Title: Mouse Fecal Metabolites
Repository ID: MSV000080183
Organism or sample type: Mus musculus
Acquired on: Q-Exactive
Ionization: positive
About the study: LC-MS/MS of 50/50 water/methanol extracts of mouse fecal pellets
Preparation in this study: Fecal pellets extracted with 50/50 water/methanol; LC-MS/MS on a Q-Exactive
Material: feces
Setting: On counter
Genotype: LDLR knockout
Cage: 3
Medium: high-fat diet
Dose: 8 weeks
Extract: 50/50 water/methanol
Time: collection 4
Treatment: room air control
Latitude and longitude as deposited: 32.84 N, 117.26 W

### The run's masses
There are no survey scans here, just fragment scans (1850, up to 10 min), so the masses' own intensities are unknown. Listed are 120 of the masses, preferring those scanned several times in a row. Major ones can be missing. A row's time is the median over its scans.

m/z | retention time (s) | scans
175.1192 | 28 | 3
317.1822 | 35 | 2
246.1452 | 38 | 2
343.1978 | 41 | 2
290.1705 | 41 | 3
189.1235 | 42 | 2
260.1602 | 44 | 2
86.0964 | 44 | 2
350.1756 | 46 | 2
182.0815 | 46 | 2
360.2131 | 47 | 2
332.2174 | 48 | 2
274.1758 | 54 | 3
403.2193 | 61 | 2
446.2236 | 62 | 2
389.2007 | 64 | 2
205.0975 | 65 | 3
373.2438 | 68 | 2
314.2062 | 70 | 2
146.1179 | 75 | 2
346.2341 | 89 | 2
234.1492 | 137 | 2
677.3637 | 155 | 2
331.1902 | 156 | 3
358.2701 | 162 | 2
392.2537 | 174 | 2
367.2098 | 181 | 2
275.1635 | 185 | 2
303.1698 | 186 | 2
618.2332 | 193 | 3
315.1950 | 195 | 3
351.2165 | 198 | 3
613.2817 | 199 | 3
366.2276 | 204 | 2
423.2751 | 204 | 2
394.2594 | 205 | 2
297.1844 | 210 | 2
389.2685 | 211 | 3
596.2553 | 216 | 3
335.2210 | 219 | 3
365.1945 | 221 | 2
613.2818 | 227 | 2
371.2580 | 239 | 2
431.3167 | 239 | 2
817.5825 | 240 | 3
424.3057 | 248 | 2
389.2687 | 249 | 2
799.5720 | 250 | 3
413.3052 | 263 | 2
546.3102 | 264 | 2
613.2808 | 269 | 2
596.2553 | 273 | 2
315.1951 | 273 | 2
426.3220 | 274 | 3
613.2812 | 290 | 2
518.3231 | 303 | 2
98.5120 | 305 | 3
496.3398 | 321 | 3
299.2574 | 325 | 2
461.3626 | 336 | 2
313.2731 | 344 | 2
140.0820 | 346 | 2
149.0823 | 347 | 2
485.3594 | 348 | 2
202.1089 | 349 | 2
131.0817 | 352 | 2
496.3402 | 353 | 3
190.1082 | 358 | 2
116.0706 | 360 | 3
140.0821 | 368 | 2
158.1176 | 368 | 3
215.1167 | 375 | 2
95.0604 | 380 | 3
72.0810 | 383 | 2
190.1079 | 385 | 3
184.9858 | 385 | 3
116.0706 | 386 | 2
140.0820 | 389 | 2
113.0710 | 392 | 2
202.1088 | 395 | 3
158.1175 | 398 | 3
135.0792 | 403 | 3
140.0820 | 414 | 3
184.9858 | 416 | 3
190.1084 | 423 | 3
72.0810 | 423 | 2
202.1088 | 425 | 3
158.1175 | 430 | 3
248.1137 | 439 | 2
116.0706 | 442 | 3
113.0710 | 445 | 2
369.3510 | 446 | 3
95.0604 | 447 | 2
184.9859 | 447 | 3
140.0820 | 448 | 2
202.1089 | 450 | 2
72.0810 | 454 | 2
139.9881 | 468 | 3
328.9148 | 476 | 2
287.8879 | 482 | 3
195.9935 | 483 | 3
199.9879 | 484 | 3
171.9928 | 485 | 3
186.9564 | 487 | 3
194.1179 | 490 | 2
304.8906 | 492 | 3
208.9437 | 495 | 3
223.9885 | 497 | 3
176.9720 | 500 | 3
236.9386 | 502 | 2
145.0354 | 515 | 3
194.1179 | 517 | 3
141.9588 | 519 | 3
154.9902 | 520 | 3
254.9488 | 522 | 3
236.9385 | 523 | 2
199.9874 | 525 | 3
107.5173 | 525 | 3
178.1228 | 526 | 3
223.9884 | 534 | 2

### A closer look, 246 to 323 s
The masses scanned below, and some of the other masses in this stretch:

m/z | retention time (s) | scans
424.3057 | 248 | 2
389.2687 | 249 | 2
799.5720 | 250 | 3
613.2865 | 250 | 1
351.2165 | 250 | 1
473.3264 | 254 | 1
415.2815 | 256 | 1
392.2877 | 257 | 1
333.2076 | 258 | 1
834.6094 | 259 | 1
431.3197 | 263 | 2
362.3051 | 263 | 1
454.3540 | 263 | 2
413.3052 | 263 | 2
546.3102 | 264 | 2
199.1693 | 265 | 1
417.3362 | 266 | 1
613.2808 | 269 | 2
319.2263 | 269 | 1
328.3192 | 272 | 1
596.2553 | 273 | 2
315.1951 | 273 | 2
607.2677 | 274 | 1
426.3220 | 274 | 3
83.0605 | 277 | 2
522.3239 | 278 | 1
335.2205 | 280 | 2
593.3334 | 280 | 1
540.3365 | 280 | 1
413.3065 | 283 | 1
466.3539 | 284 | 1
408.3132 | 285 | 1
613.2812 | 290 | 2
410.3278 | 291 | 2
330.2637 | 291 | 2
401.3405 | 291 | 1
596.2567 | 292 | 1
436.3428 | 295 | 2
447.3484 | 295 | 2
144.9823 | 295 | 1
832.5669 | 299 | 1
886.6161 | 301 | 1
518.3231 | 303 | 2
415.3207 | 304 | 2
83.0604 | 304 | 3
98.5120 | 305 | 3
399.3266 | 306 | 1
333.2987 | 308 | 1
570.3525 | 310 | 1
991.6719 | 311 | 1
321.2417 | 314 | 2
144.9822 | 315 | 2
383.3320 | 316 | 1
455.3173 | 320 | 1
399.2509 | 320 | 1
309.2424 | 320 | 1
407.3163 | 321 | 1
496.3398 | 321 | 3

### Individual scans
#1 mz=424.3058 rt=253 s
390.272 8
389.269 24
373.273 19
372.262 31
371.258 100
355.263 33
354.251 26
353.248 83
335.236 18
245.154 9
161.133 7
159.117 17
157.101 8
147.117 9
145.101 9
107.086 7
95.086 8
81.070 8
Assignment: Likely 3-Dehydrocholic acid, CC(CCC(=O)O)C1CCC2C3C(O)CC4CC(=O)CCC4(C)C3CC(O)C12C or a close isomer (C24H38O5, [M+NH4]+). Confidence 0.85. Class: Steroids and steroid derivatives.
Possible structures for C24H38O5 [M+NH4]+ (probability): 3-Dehydrocholic acid, CC(CCC(=O)O)C1CCC2C3C(O)CC4CC(=O)CCC4(C)C3CC(O)C12C: 0.38; none of these: 0.62
Annotated peaks: 81.070 C6H9+; 95.086 C7H11+; 107.086 C8H11+; 145.101 C11H13+; 147.117 C11H15+; 157.101 C12H13+; 159.117 C12H15+; 161.133 C12H17+; 335.236 C24H31O+; 353.248 C24H33O2+; 371.258 C24H35O3+ (loss of 2 H2O + NH3); 389.269 C24H37O4+ (loss of H2O + NH3)

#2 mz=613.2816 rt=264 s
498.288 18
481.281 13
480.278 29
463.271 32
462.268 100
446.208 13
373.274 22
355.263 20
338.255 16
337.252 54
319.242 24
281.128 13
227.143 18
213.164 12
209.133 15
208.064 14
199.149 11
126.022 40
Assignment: Tentatively 3-Sulfocholyltaurine, CC(CCC(=O)NCCS(=O)(=O)O)C1CCC2C3C(O)CC4CC(OS(=O)(=O)O)CCC4(C)C3CC(O)C12C or a related isomer (C26H45NO10S2, [M+NH4]+). Confidence 0.52. Class: Steroids and steroid derivatives.
Possible structures for C26H45NO10S2 [M+NH4]+ (probability): 3-Sulfocholyltaurine, CC(CCC(=O)NCCS(=O)(=O)O)C1CCC2C3C(O)CC4CC(OS(=O)(=O)O)CCC4(C)C3CC(O)C12C: 0.28; CC(CCC(=O)NCCS(=O)(=O)O)C1CCC2C3C(OS(=O)(=O)O)CC4CC(O)CCC4(C)C3CC(O)C12C: 0.14; CC(CCC(=O)NCCS(=O)(=O)O)C1CCC2C3C(O)CC4CC(O)CCC4(C)C3CC(OS(=O)(=O)O)C12C (in silico): 0.03; none of these: 0.55
Annotated peaks: 126.022 C2H8NO3S+; 199.149 C15H19+; 208.064 C7H14NO4S+; 213.164 C16H21+; 227.143 C16H19O+; 281.128 C17H17N2O2+; 355.263 C24H35O2+; 373.274 C24H37O3+

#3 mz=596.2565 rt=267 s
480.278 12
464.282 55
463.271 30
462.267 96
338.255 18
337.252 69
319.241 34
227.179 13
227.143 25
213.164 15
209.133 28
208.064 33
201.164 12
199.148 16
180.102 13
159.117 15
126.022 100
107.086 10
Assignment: Appears at about the same time as scan 2, and the two masses fit one molecule, C26H45NO10S2, as [M+NH4]+ there and [M+H]+ here. Tentatively 3-Sulfocholyltaurine, CC(CCC(=O)NCCS(=O)(=O)O)C1CCC2C3C(O)CC4CC(OS(=O)(=O)O)CCC4(C)C3CC(O)C12C or a related isomer (C26H45NO10S2, [M+H]+). Confidence 0.52.
Possible structures for C26H45NO10S2 [M+H]+ (probability): 3-Sulfocholyltaurine, CC(CCC(=O)NCCS(=O)(=O)O)C1CCC2C3C(O)CC4CC(OS(=O)(=O)O)CCC4(C)C3CC(O)C12C: 0.18; CC(CCC(=O)NCCS(=O)(=O)O)C1CCC2C3C(OS(=O)(=O)O)CC4CC(O)CCC4(C)C3CC(O)C12C: 0.09; CC(CCC(=O)NCCS(=O)(=O)O)C1CCC2C3C(OS(=O)(=O)O)C(O)C4CC(O)CCC4(C)C3CCC12C: 0.05; none of these: 0.68
Annotated peaks: 107.086 C8H11+; 126.022 C2H8NO3S+; 159.117 C12H15+; 180.102 C10H14NO2+; 199.148 C15H19+; 201.164 C15H21+; 208.064 C7H14NO4S+; 209.133 C16H17+; 213.164 C16H21+; 227.143 C16H19O+; 227.179 C17H23+; 319.241 C24H31+; 337.252 C24H33O+; 464.282 C22H42NO9+

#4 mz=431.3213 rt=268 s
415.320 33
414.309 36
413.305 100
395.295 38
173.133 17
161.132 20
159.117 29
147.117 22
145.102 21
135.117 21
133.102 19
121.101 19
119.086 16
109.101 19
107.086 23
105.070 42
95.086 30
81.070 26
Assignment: Small ions: 173.133 C13H17+, 161.132 C12H17+, 159.117 C12H15+, 147.117 C11H15+, 145.102 C11H13+, 135.117 C10H15+, 133.102 C10H13+, 121.101 C9H13+, 119.086 C9H11+, 109.101 C8H13+, 107.086 C8H11+, 105.070 C8H9+, 95.086 C7H11+, 81.070 C6H9+. No confident formula. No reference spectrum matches.

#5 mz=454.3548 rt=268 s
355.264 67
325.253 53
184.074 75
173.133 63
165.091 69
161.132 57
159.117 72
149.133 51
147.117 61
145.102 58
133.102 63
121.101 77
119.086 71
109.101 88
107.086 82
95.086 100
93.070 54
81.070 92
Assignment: Small ions: 173.133 C13H17+, 161.132 C12H17+, 159.117 C12H15+, 149.133 C11H17+, 147.117 C11H15+, 145.102 C11H13+, 133.102 C10H13+, 121.101 C9H13+, 119.086 C9H11+, 109.101 C8H13+, 107.086 C8H11+, 95.086 C7H11+, 93.070 C7H9+, 81.070 C6H9+. Ranked ion formulas (unconfirmed): C26H48NO5+, score 0.45. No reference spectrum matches.

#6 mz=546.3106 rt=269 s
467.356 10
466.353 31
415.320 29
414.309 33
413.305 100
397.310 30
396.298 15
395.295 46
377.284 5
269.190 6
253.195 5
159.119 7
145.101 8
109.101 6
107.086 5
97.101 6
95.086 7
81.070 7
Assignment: Tentative composition C27H48NO8S+. A better scan would help confirm this.

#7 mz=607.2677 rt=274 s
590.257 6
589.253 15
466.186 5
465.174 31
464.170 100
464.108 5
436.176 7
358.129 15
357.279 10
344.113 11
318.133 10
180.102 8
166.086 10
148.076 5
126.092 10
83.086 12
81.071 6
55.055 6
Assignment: Small ions: 83.086 C6H11+, 81.071 C6H9+, 55.055 C4H7+. No confident formula. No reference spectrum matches.

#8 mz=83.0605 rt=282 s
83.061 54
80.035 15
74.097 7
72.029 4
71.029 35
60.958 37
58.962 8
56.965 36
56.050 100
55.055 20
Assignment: Tentatively Fomepizole, Cc1cn[nH]c1 (C4H6N2, [M+H]+).

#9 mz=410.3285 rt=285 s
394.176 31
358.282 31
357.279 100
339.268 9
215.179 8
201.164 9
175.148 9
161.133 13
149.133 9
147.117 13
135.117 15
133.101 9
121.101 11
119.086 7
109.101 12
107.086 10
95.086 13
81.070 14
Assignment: Likely Deoxycholic acid, CC(CCC(=O)O)C1CCC2C3CCC4CC(O)CCC4(C)C3CC(O)C12C or a close isomer (C24H40O4, [M+NH4]+). Confidence 0.83. Class: Steroids and steroid derivatives.
Possible structures for C24H40O4 [M+NH4]+ (probability): Deoxycholic acid, CC(CCC(=O)O)C1CCC2C3CCC4CC(O)CCC4(C)C3CC(O)C12C: 0.40; Hyodeoxycholic acid, CC(CCC(=O)O)C1CCC2C3CC(O)C4CC(O)CCC4(C)C3CCC12C: 0.08; ChenoDeoxyCholic acid, CC(CCC(=O)O)C1CCC2C3C(O)CC4CC(O)CCC4(C)C3CCC12C: 0.08; CC(CCC(=O)O)C1CCC2C3CCC4CC(O)CCC4(C)C3C(O)CC12C: 0.04; 11beta,12beta-Dihydroxy-5beta-cholan-24-oic Acid, CC(CCC(=O)O)C1CCC2C3CCC4CCCCC4(C)C3C(O)C(O)C12C: 0.04; none of these: 0.36
Annotated peaks: 81.070 C6H9+; 95.086 C7H11+; 107.086 C8H11+; 109.101 C8H13+; 119.086 C9H11+; 121.101 C9H13+; 133.101 C10H13+; 135.117 C10H15+; 147.117 C11H15+; 149.133 C11H17+; 161.133 C12H17+; 175.148 C13H19+; 201.164 C15H21+; 215.179 C16H23+; 339.268 C24H35O+; 357.279 C24H37O2+ (loss of 2 H2O + NH3)

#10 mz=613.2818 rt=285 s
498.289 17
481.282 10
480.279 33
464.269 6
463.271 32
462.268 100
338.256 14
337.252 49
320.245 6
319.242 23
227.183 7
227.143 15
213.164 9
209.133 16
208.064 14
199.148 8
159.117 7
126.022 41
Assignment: Tentatively 3-Sulfocholyltaurine, CC(CCC(=O)NCCS(=O)(=O)O)C1CCC2C3C(O)CC4CC(OS(=O)(=O)O)CCC4(C)C3CC(O)C12C or a related isomer (C26H45NO10S2, [M+NH4]+). Confidence 0.52.
Possible structures for C26H45NO10S2 [M+NH4]+ (probability): 3-Sulfocholyltaurine, CC(CCC(=O)NCCS(=O)(=O)O)C1CCC2C3C(O)CC4CC(OS(=O)(=O)O)CCC4(C)C3CC(O)C12C: 0.28; CC(CCC(=O)NCCS(=O)(=O)O)C1CCC2C3C(OS(=O)(=O)O)CC4CC(O)CCC4(C)C3CC(O)C12C: 0.14; CC(CCC(=O)NCCS(=O)(=O)O)C1CCC2C3C(O)CC4CC(O)CCC4(C)C3CC(OS(=O)(=O)O)C12C (in silico): 0.03; none of these: 0.55
Annotated peaks: 126.022 C2H8NO3S+; 159.117 C12H15+; 199.148 C15H19+; 208.064 C7H14NO4S+; 213.164 C16H21+; 227.143 C16H19O+; 227.183 C14H27S+; 498.289 C23H48NO6S2+

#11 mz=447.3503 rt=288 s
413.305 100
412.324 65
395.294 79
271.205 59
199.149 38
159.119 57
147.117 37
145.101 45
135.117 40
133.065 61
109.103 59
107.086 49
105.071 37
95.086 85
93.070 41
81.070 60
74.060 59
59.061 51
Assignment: Tentative composition C28H47O4+. A better scan would help confirm this. Confidence 0.59.
Possible structures for C28H46O4 [M+H]+ (probability): C=C(CCC(C)C1CCC2C3CC(=O)C4(O)CC(O)CC(O)C4(C)C3CCC12C)C(C)C: 0.17; C=C1C(=CC=C2CCCC3(C)C2CCC3C(C)COCCCC(C)(C)O)CC(O)CC1O: 0.03; none of these: 0.80
Annotated peaks: 81.070 C6H9+; 93.070 C7H9+; 95.086 C7H11+; 105.071 C8H9+; 107.086 C8H11+; 109.103 C8H13+; 133.065 C9H9O+; 135.117 C10H15+; 145.101 C11H13+; 147.117 C11H15+; 199.149 C15H19+; 271.205 C19H27O+; 395.294 C27H39O2+; 413.305 C27H41O3+

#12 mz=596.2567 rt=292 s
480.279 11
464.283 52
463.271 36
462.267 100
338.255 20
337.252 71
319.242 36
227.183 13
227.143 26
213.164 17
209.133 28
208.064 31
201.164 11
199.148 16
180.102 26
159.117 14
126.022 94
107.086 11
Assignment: Elutes with scan 10, and the two masses fit one molecule, C26H45NO10S2, as [M+NH4]+ there and [M+H]+ here. Tentatively 3-Sulfocholyltaurine, CC(CCC(=O)NCCS(=O)(=O)O)C1CCC2C3C(O)CC4CC(OS(=O)(=O)O)CCC4(C)C3CC(O)C12C or a related isomer (C26H45NO10S2, [M+H]+). Confidence 0.52. Class: Steroids and steroid derivatives.
Possible structures for C26H45NO10S2 [M+H]+ (probability): 3-Sulfocholyltaurine, CC(CCC(=O)NCCS(=O)(=O)O)C1CCC2C3C(O)CC4CC(OS(=O)(=O)O)CCC4(C)C3CC(O)C12C: 0.18; CC(CCC(=O)NCCS(=O)(=O)O)C1CCC2C3C(OS(=O)(=O)O)CC4CC(O)CCC4(C)C3CC(O)C12C: 0.09; CC(CCC(=O)NCCS(=O)(=O)O)C1CCC2C3C(OS(=O)(=O)O)C(O)C4CC(O)CCC4(C)C3CCC12C: 0.05; none of these: 0.68
Annotated peaks: 107.086 C8H11+; 126.022 C2H8NO3S+; 159.117 C12H15+; 180.102 C10H14NO2+; 199.148 C15H19+; 201.164 C15H21+; 208.064 C7H14NO4S+; 209.133 C16H17+; 213.164 C16H21+; 227.143 C16H19O+; 227.183 C14H27S+; 319.242 C24H31+; 337.252 C24H33O+; 464.283 C22H42NO9+

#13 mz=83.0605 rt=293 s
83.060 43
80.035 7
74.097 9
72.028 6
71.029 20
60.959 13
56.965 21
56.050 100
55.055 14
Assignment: Tentatively Fomepizole, Cc1cn[nH]c1 (C4H6N2, [M+H]+). Confidence 0.67. Class: Azoles.
Possible structures for C4H6N2 [M+H]+ (probability): Fomepizole, Cc1cn[nH]c1: 0.67; 4-methylimidazole, Cc1cnc[nH]1: 0.07; none of these: 0.26
Annotated peaks: 56.050 C3H6N+ (loss of HCN); 83.060 C4H7N2+ (precursor)

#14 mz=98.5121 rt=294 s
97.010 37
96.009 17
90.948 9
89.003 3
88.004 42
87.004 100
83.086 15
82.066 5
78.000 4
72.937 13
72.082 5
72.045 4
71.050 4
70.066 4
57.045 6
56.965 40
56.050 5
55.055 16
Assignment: No confident formula. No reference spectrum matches.

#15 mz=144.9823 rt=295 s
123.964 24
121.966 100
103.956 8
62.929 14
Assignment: Reads as inorganic or metal-containing ion. Confidence 0.80.

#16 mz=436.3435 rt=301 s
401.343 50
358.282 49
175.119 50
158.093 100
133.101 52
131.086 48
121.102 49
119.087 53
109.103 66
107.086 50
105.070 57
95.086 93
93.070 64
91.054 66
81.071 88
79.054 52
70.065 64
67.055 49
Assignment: Ion formula C26H46NO4+; adduct and structure open. A better scan would help confirm this. Confidence 0.98.
Annotated peaks: 67.055 C5H7+; 79.054 C6H7+; 81.071 C6H9+; 91.054 C7H7+; 93.070 C7H9+; 95.086 C7H11+; 105.070 C8H9+; 107.086 C8H11+; 121.102 C9H13+; 131.086 C10H11+; 133.101 C10H13+

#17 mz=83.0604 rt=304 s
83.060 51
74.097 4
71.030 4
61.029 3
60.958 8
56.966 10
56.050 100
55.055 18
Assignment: Tentatively Fomepizole, Cc1cn[nH]c1 (C4H6N2, [M+H]+). Confidence 0.64. Class: Azoles. A better scan would help confirm this.
Possible structures for C4H6N2 [M+H]+ (probability): Fomepizole, Cc1cn[nH]c1: 0.64; 4-methylimidazole, Cc1cnc[nH]1: 0.05; none of these: 0.31
Annotated peaks: 56.050 C3H6N+ (loss of HCN); 83.060 C4H7N2+ (precursor)

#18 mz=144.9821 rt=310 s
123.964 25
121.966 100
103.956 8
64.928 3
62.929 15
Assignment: Reads as inorganic or metal-containing ion. Confidence 0.80.

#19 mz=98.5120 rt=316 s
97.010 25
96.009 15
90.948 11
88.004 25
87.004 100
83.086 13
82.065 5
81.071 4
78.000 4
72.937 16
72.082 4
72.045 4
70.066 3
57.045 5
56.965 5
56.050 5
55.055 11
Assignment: No confident formula. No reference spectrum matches.

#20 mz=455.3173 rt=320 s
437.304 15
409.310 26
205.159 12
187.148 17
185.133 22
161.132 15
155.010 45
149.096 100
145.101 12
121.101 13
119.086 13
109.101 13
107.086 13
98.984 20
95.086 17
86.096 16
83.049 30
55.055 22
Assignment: Mass differences fit CH2O2 to 409.310. Small ions: 161.132 C12H17+, 145.101 C11H13+, 121.101 C9H13+, 119.086 C9H11+, 109.101 C8H13+, 107.086 C8H11+, 95.086 C7H11+, 86.096 C5H12N+, 55.055 C4H7+. No confident formula. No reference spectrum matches.

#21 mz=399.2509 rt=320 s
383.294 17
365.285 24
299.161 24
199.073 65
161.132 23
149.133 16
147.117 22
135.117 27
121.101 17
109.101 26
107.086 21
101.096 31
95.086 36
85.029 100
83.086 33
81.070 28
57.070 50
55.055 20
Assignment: [M+H]+ of C18H39O7P, probably Tri(butoxyethyl)phosphate, CCCCOCCOP(=O)(OCCOCCCC)OCCOCCCC. Confidence 0.85.
Possible structures for C18H39O7P [M+H]+ (probability): Tri(butoxyethyl)phosphate, CCCCOCCOP(=O)(OCCOCCCC)OCCOCCCC: 0.85; none of these: 0.15
Annotated peaks: 55.055 C4H7+; 57.070 C4H9+ (piece *CCCC); 81.070 C6H9+; 83.086 C6H11+; 85.029 C4H5O2+; 95.086 C7H11+; 101.096 C6H13O+ (piece *CCOCCCC); 107.086 C8H11+; 109.101 C8H13+; 121.101 C9H13+; 135.117 C10H15+; 147.117 C11H15+; 149.133 C11H17+; 161.132 C12H17+; 199.073 C6H16O5P+; 299.161 C12H28O6P+ (piece *OP(=O)(OCCOCCCC)OCCOCCCC)

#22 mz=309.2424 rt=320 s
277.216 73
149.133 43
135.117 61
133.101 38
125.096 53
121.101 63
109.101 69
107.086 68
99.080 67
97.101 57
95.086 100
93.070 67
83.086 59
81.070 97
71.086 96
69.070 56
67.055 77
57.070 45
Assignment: Tentatively the lipid FA 18:3;O methyl ester (C19H32O3, [M+H]+). Confidence 0.62.
Annotated peaks: 57.070 C4H9+; 67.055 C5H7+; 69.070 C5H9+; 71.086 C5H11+; 81.070 C6H9+; 83.086 C6H11+; 93.070 C7H9+; 95.086 C7H11+; 97.101 C7H13+; 99.080 C6H11O+; 107.086 C8H11+; 109.101 C8H13+; 121.101 C9H13+; 125.096 C8H13O+; 133.101 C10H13+; 135.117 C10H15+; 149.133 C11H17+; 277.216 C18H29O2+ (loss of CH4O)

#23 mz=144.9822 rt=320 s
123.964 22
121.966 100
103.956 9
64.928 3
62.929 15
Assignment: Reads as inorganic or metal-containing ion. Confidence 0.80.

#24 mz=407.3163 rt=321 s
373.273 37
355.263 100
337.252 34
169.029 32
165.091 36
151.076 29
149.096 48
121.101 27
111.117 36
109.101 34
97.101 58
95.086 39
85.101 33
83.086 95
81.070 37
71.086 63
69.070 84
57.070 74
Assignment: Tentative composition C25H43O4+. A better scan would help confirm this. Confidence 0.76.
Annotated peaks: 57.070 C4H9+; 69.070 C5H9+; 71.086 C5H11+; 81.070 C6H9+; 83.086 C6H11+; 85.101 C6H13+; 95.086 C7H11+; 97.101 C7H13+; 109.101 C8H13+; 111.117 C8H15+; 121.101 C9H13+; 149.096 C10H13O+; 151.076 C9H11O2+; 165.091 C10H13O2+; 337.252 C24H33O+; 355.263 C24H35O2+; 373.273 C24H37O3+

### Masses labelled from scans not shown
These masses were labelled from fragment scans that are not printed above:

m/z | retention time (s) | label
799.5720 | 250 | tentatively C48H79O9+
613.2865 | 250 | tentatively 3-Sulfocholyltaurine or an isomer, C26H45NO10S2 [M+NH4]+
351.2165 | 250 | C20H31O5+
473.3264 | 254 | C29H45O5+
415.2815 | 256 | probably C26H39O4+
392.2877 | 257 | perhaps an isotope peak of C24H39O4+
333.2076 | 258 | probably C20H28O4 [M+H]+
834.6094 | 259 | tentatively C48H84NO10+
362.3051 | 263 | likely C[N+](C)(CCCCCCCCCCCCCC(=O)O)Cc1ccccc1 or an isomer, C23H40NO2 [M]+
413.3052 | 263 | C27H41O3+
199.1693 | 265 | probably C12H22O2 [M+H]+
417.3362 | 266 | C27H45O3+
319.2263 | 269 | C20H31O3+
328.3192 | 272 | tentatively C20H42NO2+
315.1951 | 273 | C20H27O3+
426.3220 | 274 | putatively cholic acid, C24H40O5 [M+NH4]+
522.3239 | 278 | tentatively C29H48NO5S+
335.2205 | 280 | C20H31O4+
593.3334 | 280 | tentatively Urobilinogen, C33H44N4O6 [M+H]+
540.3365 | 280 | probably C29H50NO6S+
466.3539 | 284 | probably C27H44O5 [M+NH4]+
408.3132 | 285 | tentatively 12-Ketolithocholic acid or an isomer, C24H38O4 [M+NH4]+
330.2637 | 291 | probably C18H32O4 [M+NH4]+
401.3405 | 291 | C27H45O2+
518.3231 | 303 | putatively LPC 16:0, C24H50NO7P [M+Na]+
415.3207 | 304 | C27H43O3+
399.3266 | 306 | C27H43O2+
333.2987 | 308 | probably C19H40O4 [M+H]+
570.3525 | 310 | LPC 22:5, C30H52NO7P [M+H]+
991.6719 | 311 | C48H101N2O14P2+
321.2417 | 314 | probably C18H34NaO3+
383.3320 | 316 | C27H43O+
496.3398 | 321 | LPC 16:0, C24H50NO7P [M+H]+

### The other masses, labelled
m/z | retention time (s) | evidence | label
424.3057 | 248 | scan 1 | likely 3-Dehydrocholic acid or an isomer, C24H38O5 [M+NH4]+
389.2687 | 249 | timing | probably [M+H-H2O]+ of the molecule that gives 424.3057 (likely 3-Dehydrocholic acid or an isomer)
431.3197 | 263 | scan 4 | unknown
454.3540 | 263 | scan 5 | unknown
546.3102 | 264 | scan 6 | tentatively C27H48NO8S+
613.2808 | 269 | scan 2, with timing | probably [M+NH4]+ of the molecule that gives 596.2553 (tentatively 3-Sulfocholyltaurine or an isomer)
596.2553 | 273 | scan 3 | tentatively 3-Sulfocholyltaurine or an isomer, C26H45NO10S2 [M+H]+
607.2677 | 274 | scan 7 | unknown
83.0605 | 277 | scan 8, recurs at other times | tentatively Fomepizole, C4H6N2 [M+H]+ (perhaps background, or a peak's tail)
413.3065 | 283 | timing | probably [M+H-2H2O]+ of the molecule that gives 466.3539 (C27H44O5)
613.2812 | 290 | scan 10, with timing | probably [M+NH4]+ of the molecule that gives 596.2567 (tentatively 3-Sulfocholyltaurine or an isomer)
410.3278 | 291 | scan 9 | likely Deoxycholic acid or an isomer, C24H40O4 [M+NH4]+
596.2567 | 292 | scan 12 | tentatively 3-Sulfocholyltaurine or an isomer, C26H45NO10S2 [M+H]+
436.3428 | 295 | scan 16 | probably C26H46NO4+
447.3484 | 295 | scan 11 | tentatively C28H47O4+
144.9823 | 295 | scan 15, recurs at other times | probably an inorganic or metal-containing ion (perhaps background, or a peak's tail)
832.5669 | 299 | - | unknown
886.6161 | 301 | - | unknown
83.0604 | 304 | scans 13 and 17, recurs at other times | tentatively Fomepizole, C4H6N2 [M+H]+ (perhaps background, or a peak's tail)
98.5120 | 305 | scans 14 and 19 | unknown
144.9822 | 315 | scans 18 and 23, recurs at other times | probably an inorganic or metal-containing ion (perhaps background, or a peak's tail)
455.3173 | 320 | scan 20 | unknown
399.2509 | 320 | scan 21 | likely Tri(butoxyethyl)phosphate, C18H39O7P [M+H]+, usually a lab contaminant
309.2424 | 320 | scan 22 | tentatively FA 18:3;O methyl ester, C19H32O3 [M+H]+
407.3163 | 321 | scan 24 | tentatively C25H43O4+

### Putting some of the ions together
- At 248 s, 2 masses probably come from one molecule, likely 3-Dehydrocholic acid or an isomer (C24H38O5): 424.3057 [M+NH4]+ and 389.2687 [M+H-H2O]+.
- At 273 s, 2 masses probably come from one molecule, tentatively 3-Sulfocholyltaurine or an isomer (C26H45NO10S2): 596.2553 [M+H]+ and 613.2808 [M+NH4]+.
- At 284 s, 2 masses probably come from one molecule, C27H44O5: 466.3539 [M+NH4]+ and 413.3065 [M+H-2H2O]+.
- At 292 s, 2 masses probably come from one molecule, tentatively 3-Sulfocholyltaurine or an isomer (C26H45NO10S2): 596.2567 [M+H]+ and 613.2812 [M+NH4]+.